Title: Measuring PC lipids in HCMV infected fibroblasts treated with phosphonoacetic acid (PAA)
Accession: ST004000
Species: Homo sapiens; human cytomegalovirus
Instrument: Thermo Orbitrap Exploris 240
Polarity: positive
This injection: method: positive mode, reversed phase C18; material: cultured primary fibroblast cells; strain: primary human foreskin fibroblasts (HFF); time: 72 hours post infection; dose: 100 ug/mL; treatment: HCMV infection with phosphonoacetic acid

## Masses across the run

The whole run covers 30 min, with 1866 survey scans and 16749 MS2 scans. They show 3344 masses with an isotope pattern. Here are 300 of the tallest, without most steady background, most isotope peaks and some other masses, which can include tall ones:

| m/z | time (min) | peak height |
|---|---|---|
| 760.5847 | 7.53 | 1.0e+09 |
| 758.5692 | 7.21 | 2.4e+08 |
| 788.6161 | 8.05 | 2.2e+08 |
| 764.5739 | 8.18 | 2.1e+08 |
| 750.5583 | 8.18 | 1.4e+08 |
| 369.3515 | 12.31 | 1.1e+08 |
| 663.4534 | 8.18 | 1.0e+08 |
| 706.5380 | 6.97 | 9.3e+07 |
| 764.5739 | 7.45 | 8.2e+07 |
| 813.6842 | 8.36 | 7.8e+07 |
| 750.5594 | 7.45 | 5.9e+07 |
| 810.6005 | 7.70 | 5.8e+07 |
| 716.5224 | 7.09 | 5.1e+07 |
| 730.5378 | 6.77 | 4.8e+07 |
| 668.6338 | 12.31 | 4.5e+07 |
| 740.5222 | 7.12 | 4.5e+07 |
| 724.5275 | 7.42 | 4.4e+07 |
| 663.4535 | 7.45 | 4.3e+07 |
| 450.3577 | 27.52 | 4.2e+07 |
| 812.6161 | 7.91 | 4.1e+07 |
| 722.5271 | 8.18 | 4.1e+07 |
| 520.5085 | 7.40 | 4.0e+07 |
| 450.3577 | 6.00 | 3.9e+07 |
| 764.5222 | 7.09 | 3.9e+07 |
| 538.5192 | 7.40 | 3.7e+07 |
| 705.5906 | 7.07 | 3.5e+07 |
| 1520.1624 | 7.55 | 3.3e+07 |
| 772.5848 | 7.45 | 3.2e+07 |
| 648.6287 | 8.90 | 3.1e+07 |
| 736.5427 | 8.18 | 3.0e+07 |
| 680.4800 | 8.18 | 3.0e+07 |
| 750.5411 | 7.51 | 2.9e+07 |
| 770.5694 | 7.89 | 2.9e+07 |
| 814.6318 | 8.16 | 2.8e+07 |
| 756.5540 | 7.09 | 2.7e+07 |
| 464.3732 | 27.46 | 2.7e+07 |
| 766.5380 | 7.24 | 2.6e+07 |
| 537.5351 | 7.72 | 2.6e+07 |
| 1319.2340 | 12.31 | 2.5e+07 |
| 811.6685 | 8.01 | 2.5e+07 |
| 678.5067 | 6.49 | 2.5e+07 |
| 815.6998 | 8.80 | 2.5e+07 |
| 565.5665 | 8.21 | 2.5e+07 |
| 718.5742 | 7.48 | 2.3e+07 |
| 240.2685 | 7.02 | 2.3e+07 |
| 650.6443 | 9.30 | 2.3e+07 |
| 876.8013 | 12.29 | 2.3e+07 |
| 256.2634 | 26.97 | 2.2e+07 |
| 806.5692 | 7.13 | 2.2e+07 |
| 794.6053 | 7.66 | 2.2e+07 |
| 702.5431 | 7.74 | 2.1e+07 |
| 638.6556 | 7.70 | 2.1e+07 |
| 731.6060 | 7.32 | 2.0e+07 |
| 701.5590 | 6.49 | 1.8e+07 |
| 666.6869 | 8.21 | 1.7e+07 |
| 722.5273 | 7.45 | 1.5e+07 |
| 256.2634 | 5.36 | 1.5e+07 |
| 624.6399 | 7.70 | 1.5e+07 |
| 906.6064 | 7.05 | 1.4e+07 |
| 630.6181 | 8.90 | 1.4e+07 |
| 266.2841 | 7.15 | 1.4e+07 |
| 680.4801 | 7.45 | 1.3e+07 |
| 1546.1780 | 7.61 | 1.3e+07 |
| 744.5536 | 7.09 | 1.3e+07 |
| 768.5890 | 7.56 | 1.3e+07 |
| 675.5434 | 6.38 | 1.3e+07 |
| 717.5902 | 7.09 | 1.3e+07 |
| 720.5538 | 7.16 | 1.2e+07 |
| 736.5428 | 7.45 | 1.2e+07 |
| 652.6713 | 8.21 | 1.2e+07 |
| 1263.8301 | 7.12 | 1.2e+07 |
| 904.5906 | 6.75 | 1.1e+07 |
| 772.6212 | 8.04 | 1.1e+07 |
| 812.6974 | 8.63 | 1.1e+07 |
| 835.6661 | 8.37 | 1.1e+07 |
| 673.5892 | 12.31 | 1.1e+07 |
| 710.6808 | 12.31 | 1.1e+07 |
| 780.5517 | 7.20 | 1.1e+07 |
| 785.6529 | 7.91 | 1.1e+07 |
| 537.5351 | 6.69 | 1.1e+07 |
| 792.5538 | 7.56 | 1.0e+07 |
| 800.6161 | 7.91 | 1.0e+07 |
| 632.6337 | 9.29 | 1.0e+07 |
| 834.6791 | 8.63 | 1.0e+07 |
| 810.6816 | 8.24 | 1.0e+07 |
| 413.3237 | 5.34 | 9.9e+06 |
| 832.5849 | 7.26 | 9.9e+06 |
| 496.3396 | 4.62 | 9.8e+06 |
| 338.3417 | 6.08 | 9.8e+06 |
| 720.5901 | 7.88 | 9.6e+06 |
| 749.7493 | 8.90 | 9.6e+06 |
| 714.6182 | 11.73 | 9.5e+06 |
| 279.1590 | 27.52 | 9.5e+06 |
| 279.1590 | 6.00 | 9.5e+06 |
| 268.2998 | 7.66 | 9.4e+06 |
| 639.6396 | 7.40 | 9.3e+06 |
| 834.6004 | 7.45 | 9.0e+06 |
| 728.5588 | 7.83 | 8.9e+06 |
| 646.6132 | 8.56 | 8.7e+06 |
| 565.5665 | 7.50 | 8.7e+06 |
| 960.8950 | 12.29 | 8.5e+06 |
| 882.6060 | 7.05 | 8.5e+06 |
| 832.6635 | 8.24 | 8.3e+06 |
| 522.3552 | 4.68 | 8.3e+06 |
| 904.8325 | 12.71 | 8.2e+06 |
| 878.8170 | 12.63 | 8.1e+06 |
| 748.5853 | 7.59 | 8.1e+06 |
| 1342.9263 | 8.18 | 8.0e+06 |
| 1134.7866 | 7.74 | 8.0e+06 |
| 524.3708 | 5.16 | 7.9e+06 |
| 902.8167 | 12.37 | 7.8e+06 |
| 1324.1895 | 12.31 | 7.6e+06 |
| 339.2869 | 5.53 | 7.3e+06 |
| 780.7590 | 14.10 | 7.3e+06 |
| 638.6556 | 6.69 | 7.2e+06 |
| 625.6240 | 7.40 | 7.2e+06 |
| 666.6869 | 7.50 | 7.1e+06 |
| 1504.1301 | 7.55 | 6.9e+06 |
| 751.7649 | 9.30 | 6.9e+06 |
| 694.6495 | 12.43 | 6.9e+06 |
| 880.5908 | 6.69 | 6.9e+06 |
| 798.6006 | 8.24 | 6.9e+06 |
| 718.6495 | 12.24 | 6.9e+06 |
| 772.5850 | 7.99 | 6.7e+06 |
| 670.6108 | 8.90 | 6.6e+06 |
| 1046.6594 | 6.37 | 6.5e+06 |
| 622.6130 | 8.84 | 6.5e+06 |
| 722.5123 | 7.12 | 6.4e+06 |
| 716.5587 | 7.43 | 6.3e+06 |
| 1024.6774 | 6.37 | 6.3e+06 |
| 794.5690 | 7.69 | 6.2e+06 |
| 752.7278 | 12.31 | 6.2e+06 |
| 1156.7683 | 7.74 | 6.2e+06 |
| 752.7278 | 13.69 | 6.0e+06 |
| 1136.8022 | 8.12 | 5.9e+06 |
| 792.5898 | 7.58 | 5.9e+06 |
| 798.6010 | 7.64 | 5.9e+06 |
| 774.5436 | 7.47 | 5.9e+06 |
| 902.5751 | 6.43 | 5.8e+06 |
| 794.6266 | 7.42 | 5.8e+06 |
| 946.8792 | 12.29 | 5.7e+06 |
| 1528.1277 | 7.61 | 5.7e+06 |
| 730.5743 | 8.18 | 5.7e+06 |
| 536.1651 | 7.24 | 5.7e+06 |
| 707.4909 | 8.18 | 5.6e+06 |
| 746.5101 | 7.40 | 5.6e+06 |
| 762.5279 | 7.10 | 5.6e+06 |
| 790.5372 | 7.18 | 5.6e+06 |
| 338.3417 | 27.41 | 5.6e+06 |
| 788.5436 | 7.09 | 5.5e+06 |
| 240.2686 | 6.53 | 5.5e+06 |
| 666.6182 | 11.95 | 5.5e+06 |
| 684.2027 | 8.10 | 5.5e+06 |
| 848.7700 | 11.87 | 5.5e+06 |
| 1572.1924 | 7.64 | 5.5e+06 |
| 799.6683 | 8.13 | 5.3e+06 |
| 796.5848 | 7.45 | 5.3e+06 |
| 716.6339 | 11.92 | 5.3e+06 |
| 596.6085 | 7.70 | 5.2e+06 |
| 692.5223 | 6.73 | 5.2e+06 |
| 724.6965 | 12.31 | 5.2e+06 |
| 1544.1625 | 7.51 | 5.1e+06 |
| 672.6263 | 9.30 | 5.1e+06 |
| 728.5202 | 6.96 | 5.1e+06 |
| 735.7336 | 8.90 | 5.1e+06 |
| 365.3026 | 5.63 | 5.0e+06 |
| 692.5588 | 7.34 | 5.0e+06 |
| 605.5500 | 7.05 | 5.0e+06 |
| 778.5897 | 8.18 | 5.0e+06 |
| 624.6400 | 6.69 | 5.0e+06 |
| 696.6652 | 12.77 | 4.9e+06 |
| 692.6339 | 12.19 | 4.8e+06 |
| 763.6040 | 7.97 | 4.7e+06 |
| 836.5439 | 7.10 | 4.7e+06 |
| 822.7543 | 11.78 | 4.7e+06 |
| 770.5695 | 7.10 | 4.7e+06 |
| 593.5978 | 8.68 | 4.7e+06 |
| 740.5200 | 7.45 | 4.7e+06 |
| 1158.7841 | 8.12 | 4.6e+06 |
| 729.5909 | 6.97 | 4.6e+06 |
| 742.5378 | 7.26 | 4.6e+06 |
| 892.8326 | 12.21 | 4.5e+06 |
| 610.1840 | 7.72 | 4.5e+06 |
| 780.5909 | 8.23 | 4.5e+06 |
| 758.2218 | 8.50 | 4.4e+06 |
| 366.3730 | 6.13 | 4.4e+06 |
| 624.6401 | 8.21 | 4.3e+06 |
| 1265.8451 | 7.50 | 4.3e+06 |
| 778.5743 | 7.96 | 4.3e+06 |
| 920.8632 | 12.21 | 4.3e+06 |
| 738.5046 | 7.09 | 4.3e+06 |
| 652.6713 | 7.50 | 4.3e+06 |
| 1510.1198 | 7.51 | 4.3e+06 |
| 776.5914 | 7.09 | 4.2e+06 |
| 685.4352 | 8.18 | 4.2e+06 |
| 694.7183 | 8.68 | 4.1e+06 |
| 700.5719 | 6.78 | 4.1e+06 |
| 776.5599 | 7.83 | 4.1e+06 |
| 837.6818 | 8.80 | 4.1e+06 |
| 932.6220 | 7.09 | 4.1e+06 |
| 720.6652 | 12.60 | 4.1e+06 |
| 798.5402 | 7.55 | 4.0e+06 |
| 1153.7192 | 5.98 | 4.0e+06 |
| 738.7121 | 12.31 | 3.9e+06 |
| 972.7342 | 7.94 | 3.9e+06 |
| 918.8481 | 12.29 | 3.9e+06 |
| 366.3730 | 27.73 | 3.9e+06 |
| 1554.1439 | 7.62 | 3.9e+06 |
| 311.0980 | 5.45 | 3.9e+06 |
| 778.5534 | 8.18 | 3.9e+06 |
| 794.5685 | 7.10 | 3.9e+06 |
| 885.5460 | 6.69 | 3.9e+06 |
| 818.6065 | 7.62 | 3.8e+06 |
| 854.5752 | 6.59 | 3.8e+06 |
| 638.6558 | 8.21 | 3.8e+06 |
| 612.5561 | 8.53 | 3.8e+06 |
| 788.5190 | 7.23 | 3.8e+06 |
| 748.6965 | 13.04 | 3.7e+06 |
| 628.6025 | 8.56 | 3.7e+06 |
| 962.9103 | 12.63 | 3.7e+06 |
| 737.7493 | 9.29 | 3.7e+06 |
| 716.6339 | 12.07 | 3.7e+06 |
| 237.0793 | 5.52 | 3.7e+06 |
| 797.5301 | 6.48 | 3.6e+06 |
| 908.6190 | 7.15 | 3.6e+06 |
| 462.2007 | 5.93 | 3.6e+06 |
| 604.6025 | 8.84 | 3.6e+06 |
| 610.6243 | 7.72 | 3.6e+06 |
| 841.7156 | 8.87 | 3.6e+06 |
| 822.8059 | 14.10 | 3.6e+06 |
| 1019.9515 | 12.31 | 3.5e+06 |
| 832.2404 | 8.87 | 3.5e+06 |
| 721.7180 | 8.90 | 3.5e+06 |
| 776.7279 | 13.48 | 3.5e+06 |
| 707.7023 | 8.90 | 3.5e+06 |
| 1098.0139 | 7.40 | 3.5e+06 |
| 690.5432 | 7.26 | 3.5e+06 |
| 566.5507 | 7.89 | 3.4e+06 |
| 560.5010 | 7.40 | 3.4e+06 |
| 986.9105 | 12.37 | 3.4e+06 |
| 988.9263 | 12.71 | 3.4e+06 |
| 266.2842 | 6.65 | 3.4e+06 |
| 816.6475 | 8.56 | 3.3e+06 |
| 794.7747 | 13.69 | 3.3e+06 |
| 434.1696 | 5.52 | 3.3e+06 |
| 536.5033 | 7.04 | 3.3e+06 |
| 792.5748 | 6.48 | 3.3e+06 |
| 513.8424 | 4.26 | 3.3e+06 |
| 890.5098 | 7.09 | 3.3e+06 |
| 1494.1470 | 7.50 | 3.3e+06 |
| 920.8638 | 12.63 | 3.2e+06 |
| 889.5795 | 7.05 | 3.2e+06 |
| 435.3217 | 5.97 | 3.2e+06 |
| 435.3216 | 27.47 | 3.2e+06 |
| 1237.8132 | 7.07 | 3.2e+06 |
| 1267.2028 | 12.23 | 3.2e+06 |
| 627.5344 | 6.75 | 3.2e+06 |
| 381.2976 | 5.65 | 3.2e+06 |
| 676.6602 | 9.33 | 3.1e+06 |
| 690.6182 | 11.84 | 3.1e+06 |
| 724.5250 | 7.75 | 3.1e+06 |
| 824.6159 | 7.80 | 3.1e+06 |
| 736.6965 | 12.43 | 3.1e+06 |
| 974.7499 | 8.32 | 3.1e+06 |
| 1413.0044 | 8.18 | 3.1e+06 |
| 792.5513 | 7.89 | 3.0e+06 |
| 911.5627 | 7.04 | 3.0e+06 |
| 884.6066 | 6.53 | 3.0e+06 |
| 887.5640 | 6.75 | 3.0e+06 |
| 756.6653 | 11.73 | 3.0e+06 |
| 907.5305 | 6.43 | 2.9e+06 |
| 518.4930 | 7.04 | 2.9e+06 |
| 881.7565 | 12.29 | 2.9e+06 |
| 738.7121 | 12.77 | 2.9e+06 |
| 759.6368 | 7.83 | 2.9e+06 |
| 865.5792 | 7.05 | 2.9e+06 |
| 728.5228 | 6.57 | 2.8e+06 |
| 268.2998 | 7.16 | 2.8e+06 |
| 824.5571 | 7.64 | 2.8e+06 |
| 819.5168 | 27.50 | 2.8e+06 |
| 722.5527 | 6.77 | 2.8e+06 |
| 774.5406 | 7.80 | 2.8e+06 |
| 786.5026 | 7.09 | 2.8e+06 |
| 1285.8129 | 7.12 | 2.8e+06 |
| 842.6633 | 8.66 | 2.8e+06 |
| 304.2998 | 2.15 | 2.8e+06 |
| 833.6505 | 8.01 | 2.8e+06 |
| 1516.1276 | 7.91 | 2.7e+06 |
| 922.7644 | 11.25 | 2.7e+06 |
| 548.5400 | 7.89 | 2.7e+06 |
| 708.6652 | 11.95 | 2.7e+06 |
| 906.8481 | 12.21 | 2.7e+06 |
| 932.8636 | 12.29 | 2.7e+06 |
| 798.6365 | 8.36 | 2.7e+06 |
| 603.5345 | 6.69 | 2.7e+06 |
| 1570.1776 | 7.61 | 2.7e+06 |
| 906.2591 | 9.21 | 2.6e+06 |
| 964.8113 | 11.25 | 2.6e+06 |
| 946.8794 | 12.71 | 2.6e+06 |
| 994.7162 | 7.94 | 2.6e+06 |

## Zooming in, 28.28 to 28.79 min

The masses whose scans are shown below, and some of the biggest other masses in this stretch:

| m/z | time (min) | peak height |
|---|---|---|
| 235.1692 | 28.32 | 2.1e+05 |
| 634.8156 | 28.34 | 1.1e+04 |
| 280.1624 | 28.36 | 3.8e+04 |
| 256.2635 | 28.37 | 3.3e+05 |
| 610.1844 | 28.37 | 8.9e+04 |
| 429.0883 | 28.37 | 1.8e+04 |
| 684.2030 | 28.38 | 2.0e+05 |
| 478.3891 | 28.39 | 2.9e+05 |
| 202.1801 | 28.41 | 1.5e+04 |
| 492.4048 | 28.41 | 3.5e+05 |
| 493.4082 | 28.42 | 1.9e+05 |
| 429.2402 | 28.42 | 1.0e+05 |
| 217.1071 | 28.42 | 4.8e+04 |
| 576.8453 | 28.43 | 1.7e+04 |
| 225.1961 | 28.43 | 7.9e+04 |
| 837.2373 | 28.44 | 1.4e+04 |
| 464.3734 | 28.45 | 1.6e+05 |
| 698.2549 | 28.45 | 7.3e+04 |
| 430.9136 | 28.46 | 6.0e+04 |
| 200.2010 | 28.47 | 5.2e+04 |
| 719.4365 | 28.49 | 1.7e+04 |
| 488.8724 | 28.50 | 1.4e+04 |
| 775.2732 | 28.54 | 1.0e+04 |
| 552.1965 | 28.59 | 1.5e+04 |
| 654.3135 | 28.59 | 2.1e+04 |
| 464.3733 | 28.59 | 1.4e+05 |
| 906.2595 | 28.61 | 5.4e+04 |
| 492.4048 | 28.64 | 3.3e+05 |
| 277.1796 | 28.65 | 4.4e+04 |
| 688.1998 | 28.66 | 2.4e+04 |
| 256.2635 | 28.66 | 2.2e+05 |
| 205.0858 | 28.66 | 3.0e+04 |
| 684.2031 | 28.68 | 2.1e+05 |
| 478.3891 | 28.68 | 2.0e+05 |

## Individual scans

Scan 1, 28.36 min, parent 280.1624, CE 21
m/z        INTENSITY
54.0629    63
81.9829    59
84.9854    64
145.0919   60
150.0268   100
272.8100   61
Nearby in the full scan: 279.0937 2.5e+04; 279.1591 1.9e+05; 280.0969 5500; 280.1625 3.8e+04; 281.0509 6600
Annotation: The ion is C16H23O4+. The selected precursor is its M+1 isotope peak.

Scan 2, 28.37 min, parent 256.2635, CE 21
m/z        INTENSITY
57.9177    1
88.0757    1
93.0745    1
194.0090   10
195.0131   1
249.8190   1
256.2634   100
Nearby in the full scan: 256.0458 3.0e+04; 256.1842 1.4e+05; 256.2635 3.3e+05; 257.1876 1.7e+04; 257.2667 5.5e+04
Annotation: Ion formula probably C16H34NO+. May be an in-source fragment.

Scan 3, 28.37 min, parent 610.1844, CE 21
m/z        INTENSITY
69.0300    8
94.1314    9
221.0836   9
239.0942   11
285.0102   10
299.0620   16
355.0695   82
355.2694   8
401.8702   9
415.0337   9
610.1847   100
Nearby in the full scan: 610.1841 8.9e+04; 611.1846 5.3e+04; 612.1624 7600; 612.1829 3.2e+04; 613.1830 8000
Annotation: Likely siloxane background ion.

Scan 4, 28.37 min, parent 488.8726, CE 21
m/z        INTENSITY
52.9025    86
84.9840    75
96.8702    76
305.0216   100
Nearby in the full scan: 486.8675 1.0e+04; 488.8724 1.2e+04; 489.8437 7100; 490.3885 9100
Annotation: Likely inorganic or metal-containing ion.

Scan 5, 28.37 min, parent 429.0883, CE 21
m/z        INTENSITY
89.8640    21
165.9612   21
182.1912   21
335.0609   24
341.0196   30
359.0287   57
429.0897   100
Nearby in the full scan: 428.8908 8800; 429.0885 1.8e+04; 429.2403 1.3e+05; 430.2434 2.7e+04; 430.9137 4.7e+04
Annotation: Likely siloxane background ion. This scan alone may not settle the call. The spectrum may be mixed.

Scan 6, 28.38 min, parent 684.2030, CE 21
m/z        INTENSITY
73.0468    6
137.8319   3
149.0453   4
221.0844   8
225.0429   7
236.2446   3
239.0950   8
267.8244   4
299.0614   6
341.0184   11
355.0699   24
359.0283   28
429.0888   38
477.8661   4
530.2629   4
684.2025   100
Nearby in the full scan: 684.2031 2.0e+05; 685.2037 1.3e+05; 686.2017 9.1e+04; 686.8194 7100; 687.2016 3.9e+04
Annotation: Likely siloxane background ion.

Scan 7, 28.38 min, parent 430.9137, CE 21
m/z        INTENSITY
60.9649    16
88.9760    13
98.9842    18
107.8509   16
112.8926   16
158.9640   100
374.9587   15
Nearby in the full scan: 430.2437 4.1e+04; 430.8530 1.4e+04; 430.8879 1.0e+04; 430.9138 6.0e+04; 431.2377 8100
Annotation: Likely salt cluster ion. The spectrum may be mixed.

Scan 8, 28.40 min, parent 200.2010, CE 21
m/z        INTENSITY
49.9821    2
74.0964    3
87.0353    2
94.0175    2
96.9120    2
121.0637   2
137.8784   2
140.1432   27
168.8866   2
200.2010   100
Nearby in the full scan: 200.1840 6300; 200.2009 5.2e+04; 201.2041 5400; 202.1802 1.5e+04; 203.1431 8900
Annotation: C12H26NO+; most likely C12H25NO as [M+H]+. No structure assigned.
Peaks: 200.2010: C12H26NO+ (precursor) | 140.1432: C9H18N+ (loss of C3H8O) | 74.0964: C4H12N+ (loss of C8H14O)

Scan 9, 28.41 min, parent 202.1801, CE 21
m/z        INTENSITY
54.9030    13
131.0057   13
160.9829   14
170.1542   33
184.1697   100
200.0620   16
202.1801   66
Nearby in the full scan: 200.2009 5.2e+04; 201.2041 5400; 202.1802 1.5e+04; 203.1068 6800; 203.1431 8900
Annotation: C11H24NO2+; most likely C11H23NO2 as [M+H]+. No structure assigned.
Structure candidates for C11H23NO2 [M+H]+, most likely first: 11-aminoundecanoicacid, NCCCCCCCCCCC(=O)O (14%) | none of these (86%)
Peaks: 202.1801: C11H24NO2+ (precursor) | 184.1697: C11H22NO+ (loss of H2O) | 170.1542: C10H20NO+ (loss of CH4O)

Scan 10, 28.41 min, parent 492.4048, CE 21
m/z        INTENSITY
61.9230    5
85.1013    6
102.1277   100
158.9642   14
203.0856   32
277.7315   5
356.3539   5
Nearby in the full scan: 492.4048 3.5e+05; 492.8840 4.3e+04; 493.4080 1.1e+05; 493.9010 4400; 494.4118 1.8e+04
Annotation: [M+H]+ of C30H53NO4; probably CCCCCCNC(=O)CCC(C)C1CCC2C3C(O)CC4CC(O)CCC4(C)C3CC(O)C12C or a near isomer.
Structure candidates for C30H53NO4 [M+H]+, most likely first: CCCCCCNC(=O)CCC(C)C1CCC2C3C(O)CC4CC(O)CCC4(C)C3CC(O)C12C (25%) | CCCCCCNC(=O)CCC(C)C1CCC2C3C(O)C(O)C4CC(O)CCC4(C)C3CCC12C (in silico) (7%) | none of these (68%)
Peaks: 102.1277: C6H16N+ | 85.1013: C6H13+

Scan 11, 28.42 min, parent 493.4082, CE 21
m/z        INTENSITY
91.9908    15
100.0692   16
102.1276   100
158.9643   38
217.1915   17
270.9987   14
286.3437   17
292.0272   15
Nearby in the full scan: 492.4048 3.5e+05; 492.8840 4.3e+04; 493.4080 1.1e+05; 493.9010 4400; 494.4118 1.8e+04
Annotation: Ion formula probably C30H54NO4+. The selected precursor is its M+1 isotope peak.

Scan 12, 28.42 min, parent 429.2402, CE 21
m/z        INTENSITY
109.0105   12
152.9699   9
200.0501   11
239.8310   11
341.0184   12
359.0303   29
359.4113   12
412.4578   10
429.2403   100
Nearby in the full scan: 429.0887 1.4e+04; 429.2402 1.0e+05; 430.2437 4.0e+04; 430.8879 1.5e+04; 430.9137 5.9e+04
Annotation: Likely siloxane background ion. This scan alone may not settle the call.

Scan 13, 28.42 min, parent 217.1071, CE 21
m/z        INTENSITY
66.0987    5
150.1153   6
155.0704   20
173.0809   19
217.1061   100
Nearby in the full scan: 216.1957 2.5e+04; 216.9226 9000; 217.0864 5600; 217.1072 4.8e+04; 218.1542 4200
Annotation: Ion formula probably C10H17O5+. This scan alone may not settle the call.
Structure candidates for C10H16O5 [M+H]+, most likely first: Lactone G (AA-DEG), O=C1CCCCC(=O)OCCOCCO1 (10%) | none of these (90%)
Peaks: 217.1061: C10H17O5+ (precursor) | 173.0809: C8H13O4+ (loss of C2H4O) | 155.0704: C8H11O3+ (loss of C2H6O2)

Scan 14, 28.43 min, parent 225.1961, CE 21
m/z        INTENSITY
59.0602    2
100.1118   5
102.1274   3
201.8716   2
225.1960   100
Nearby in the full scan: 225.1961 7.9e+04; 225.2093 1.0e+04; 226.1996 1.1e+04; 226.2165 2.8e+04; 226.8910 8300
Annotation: The ion is C13H25N2O+.
Structure candidates for C13H24N2O [M+H]+, most likely first: Dicyclohexylurea, O=C(NC1CCCCC1)NC1CCCCC1 (36%) | none of these (64%)
Peaks: 225.1960: C13H25N2O+ (precursor) | 102.1274: C6H16N+ (loss of C7H9NO) | 100.1118: C6H14N+ (loss of C7H11NO) | 59.0602: C2H7N2+ (loss of C11H18O)

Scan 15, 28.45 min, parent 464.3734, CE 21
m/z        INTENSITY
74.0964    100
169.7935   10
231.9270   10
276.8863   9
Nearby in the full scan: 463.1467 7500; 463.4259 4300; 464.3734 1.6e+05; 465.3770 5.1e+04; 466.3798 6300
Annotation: Ion formula probably C28H50NO4+.
Peaks: 74.0964: C4H12N+

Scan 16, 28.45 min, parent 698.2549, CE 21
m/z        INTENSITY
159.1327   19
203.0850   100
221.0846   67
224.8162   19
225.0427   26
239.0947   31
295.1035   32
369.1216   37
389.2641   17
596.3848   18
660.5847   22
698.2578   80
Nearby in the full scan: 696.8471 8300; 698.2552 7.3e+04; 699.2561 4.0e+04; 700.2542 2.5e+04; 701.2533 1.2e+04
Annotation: Likely siloxane background ion. This scan alone may not settle the call.

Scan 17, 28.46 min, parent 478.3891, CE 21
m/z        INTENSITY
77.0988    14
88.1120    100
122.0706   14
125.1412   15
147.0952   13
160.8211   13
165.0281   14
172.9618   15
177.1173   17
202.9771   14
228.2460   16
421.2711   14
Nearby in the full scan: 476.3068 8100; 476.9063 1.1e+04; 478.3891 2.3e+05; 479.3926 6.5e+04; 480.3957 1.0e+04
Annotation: Ion formula probably C29H52NO4+. Some main peaks are unassigned, so the spectrum may be mixed.

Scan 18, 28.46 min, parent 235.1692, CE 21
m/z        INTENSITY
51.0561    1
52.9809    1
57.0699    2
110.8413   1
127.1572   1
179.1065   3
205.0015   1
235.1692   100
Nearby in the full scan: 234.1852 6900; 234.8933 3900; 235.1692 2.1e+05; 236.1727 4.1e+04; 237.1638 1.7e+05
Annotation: C15H23O2+; most likely C15H22O2 as [M+H]+. No structure assigned.

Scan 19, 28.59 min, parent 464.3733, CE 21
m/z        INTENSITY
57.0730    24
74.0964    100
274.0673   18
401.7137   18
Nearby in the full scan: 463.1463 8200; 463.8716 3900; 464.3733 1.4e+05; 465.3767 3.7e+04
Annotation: The ion is C28H50NO4+.
Peaks: 74.0964: C4H12N+

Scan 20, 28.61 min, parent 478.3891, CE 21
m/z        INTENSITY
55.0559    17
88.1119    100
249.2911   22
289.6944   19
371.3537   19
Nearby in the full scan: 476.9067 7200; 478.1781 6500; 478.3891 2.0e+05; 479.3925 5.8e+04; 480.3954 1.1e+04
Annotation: The ion is C29H52NO4+. Class: Steroids and steroid derivatives.
Peaks: 371.3537: C26H45N+• | 88.1119: C5H14N+

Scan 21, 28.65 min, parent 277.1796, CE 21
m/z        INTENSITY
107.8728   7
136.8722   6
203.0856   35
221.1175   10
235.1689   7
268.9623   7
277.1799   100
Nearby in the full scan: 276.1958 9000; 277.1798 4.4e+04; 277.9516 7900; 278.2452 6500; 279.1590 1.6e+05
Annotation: Ion formula probably C17H25O3+.

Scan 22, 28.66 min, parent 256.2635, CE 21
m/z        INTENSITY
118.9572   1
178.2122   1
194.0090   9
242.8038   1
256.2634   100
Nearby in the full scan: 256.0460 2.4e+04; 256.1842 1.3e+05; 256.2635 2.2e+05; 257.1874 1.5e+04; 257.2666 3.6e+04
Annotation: Ion formula probably C16H34NO+.

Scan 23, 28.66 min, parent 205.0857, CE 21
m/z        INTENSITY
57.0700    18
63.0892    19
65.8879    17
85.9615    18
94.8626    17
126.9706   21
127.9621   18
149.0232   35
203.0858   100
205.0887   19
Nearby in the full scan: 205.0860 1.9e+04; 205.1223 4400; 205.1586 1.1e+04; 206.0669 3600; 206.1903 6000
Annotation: Ion formula probably C12H13O3+. This scan alone may not settle the call.

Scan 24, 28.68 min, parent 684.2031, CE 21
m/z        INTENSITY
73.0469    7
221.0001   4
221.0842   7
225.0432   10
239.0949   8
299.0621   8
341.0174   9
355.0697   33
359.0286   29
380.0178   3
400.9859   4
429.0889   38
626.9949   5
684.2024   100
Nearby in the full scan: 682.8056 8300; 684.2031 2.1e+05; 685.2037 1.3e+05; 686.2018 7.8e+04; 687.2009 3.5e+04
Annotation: Likely siloxane background ion.

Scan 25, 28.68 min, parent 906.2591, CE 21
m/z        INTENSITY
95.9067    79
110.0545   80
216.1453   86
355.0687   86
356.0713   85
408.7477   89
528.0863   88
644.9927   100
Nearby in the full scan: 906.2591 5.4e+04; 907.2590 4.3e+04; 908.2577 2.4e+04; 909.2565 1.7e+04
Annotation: Likely siloxane background ion. This scan alone may not settle the call.

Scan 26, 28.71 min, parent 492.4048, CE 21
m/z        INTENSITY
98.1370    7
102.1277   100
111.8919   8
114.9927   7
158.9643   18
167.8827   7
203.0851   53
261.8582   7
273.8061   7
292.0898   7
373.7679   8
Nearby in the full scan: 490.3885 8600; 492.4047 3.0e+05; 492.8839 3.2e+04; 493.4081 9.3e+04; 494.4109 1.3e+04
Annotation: Ion formula probably C30H54NO4+. This scan alone may not settle the call.
Peaks: 102.1277: C6H16N+

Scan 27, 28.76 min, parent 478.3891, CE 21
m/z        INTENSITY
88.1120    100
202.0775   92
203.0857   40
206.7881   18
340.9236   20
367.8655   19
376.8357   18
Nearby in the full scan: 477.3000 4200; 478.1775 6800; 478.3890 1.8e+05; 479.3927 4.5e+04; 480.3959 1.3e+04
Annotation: Ion formula probably C29H52NO4+.

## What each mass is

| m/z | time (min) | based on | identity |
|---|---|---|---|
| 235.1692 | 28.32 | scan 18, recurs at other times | probably C15H22O2 [M+H]+ (perhaps background, or a peak's tail) |
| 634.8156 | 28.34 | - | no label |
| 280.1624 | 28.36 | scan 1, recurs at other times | perhaps an isotope peak of C16H23O4+ (perhaps background, or a peak's tail) |
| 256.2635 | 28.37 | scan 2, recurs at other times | tentatively C16H34NO+ (perhaps background, or a peak's tail) |
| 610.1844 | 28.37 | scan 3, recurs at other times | probably a siloxane background ion (perhaps background, or a peak's tail) |
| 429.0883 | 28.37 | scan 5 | probably a siloxane background ion |
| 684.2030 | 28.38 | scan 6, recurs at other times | probably a siloxane background ion (perhaps background, or a peak's tail) |
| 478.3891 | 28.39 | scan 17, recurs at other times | tentatively C29H52NO4+ (the spectrum may be mixed) (perhaps background, or a peak's tail) |
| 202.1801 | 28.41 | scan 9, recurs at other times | probably C11H23NO2 [M+H]+ (perhaps background, or a peak's tail) |
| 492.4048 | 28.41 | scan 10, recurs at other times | likely CCCCCCNC(=O)CCC(C)C1CCC2C3C(O)CC4CC(O)CCC4(C)C3CC(O)C12C or an isomer, C30H53NO4 [M+H]+ (perhaps background, or a peak's tail) |
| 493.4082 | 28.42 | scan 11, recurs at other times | perhaps an isotope peak of C30H54NO4+ (perhaps background, or a peak's tail) |
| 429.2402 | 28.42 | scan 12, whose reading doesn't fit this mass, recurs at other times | no label (perhaps background, or a peak's tail) |
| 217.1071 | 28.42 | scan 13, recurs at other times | tentatively C10H17O5+ (perhaps background, or a peak's tail) |
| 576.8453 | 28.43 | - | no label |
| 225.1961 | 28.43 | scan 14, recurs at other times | C13H25N2O+ (perhaps background, or a peak's tail) |
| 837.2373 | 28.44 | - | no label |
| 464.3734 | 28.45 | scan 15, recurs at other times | tentatively C28H50NO4+ (perhaps background, or a peak's tail) |
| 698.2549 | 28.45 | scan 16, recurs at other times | probably a siloxane background ion (perhaps background, or a peak's tail) |
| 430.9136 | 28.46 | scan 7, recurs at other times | probably a salt cluster ion (perhaps background, or a peak's tail) |
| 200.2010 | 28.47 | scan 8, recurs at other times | probably C12H25NO [M+H]+ (perhaps background, or a peak's tail) |
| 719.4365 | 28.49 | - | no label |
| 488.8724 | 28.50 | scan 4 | probably an inorganic or metal-containing ion |
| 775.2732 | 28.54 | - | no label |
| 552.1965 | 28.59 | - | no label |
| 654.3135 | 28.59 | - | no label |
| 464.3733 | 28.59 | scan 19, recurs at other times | C28H50NO4+ (perhaps background, or a peak's tail) |
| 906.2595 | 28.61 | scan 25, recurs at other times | probably a siloxane background ion (perhaps background, or a peak's tail) |
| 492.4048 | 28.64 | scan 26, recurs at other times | tentatively C30H54NO4+ (perhaps background, or a peak's tail) |
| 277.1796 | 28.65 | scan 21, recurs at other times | tentatively C17H25O3+ (perhaps background, or a peak's tail) |
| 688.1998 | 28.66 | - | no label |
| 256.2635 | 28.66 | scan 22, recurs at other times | tentatively C16H34NO+ (perhaps background, or a peak's tail) |
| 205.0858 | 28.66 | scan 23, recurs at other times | tentatively C12H13O3+ (perhaps background, or a peak's tail) |
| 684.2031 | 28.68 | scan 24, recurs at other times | probably a siloxane background ion (perhaps background, or a peak's tail) |
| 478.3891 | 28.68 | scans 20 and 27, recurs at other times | C29H52NO4+ (perhaps background, or a peak's tail) |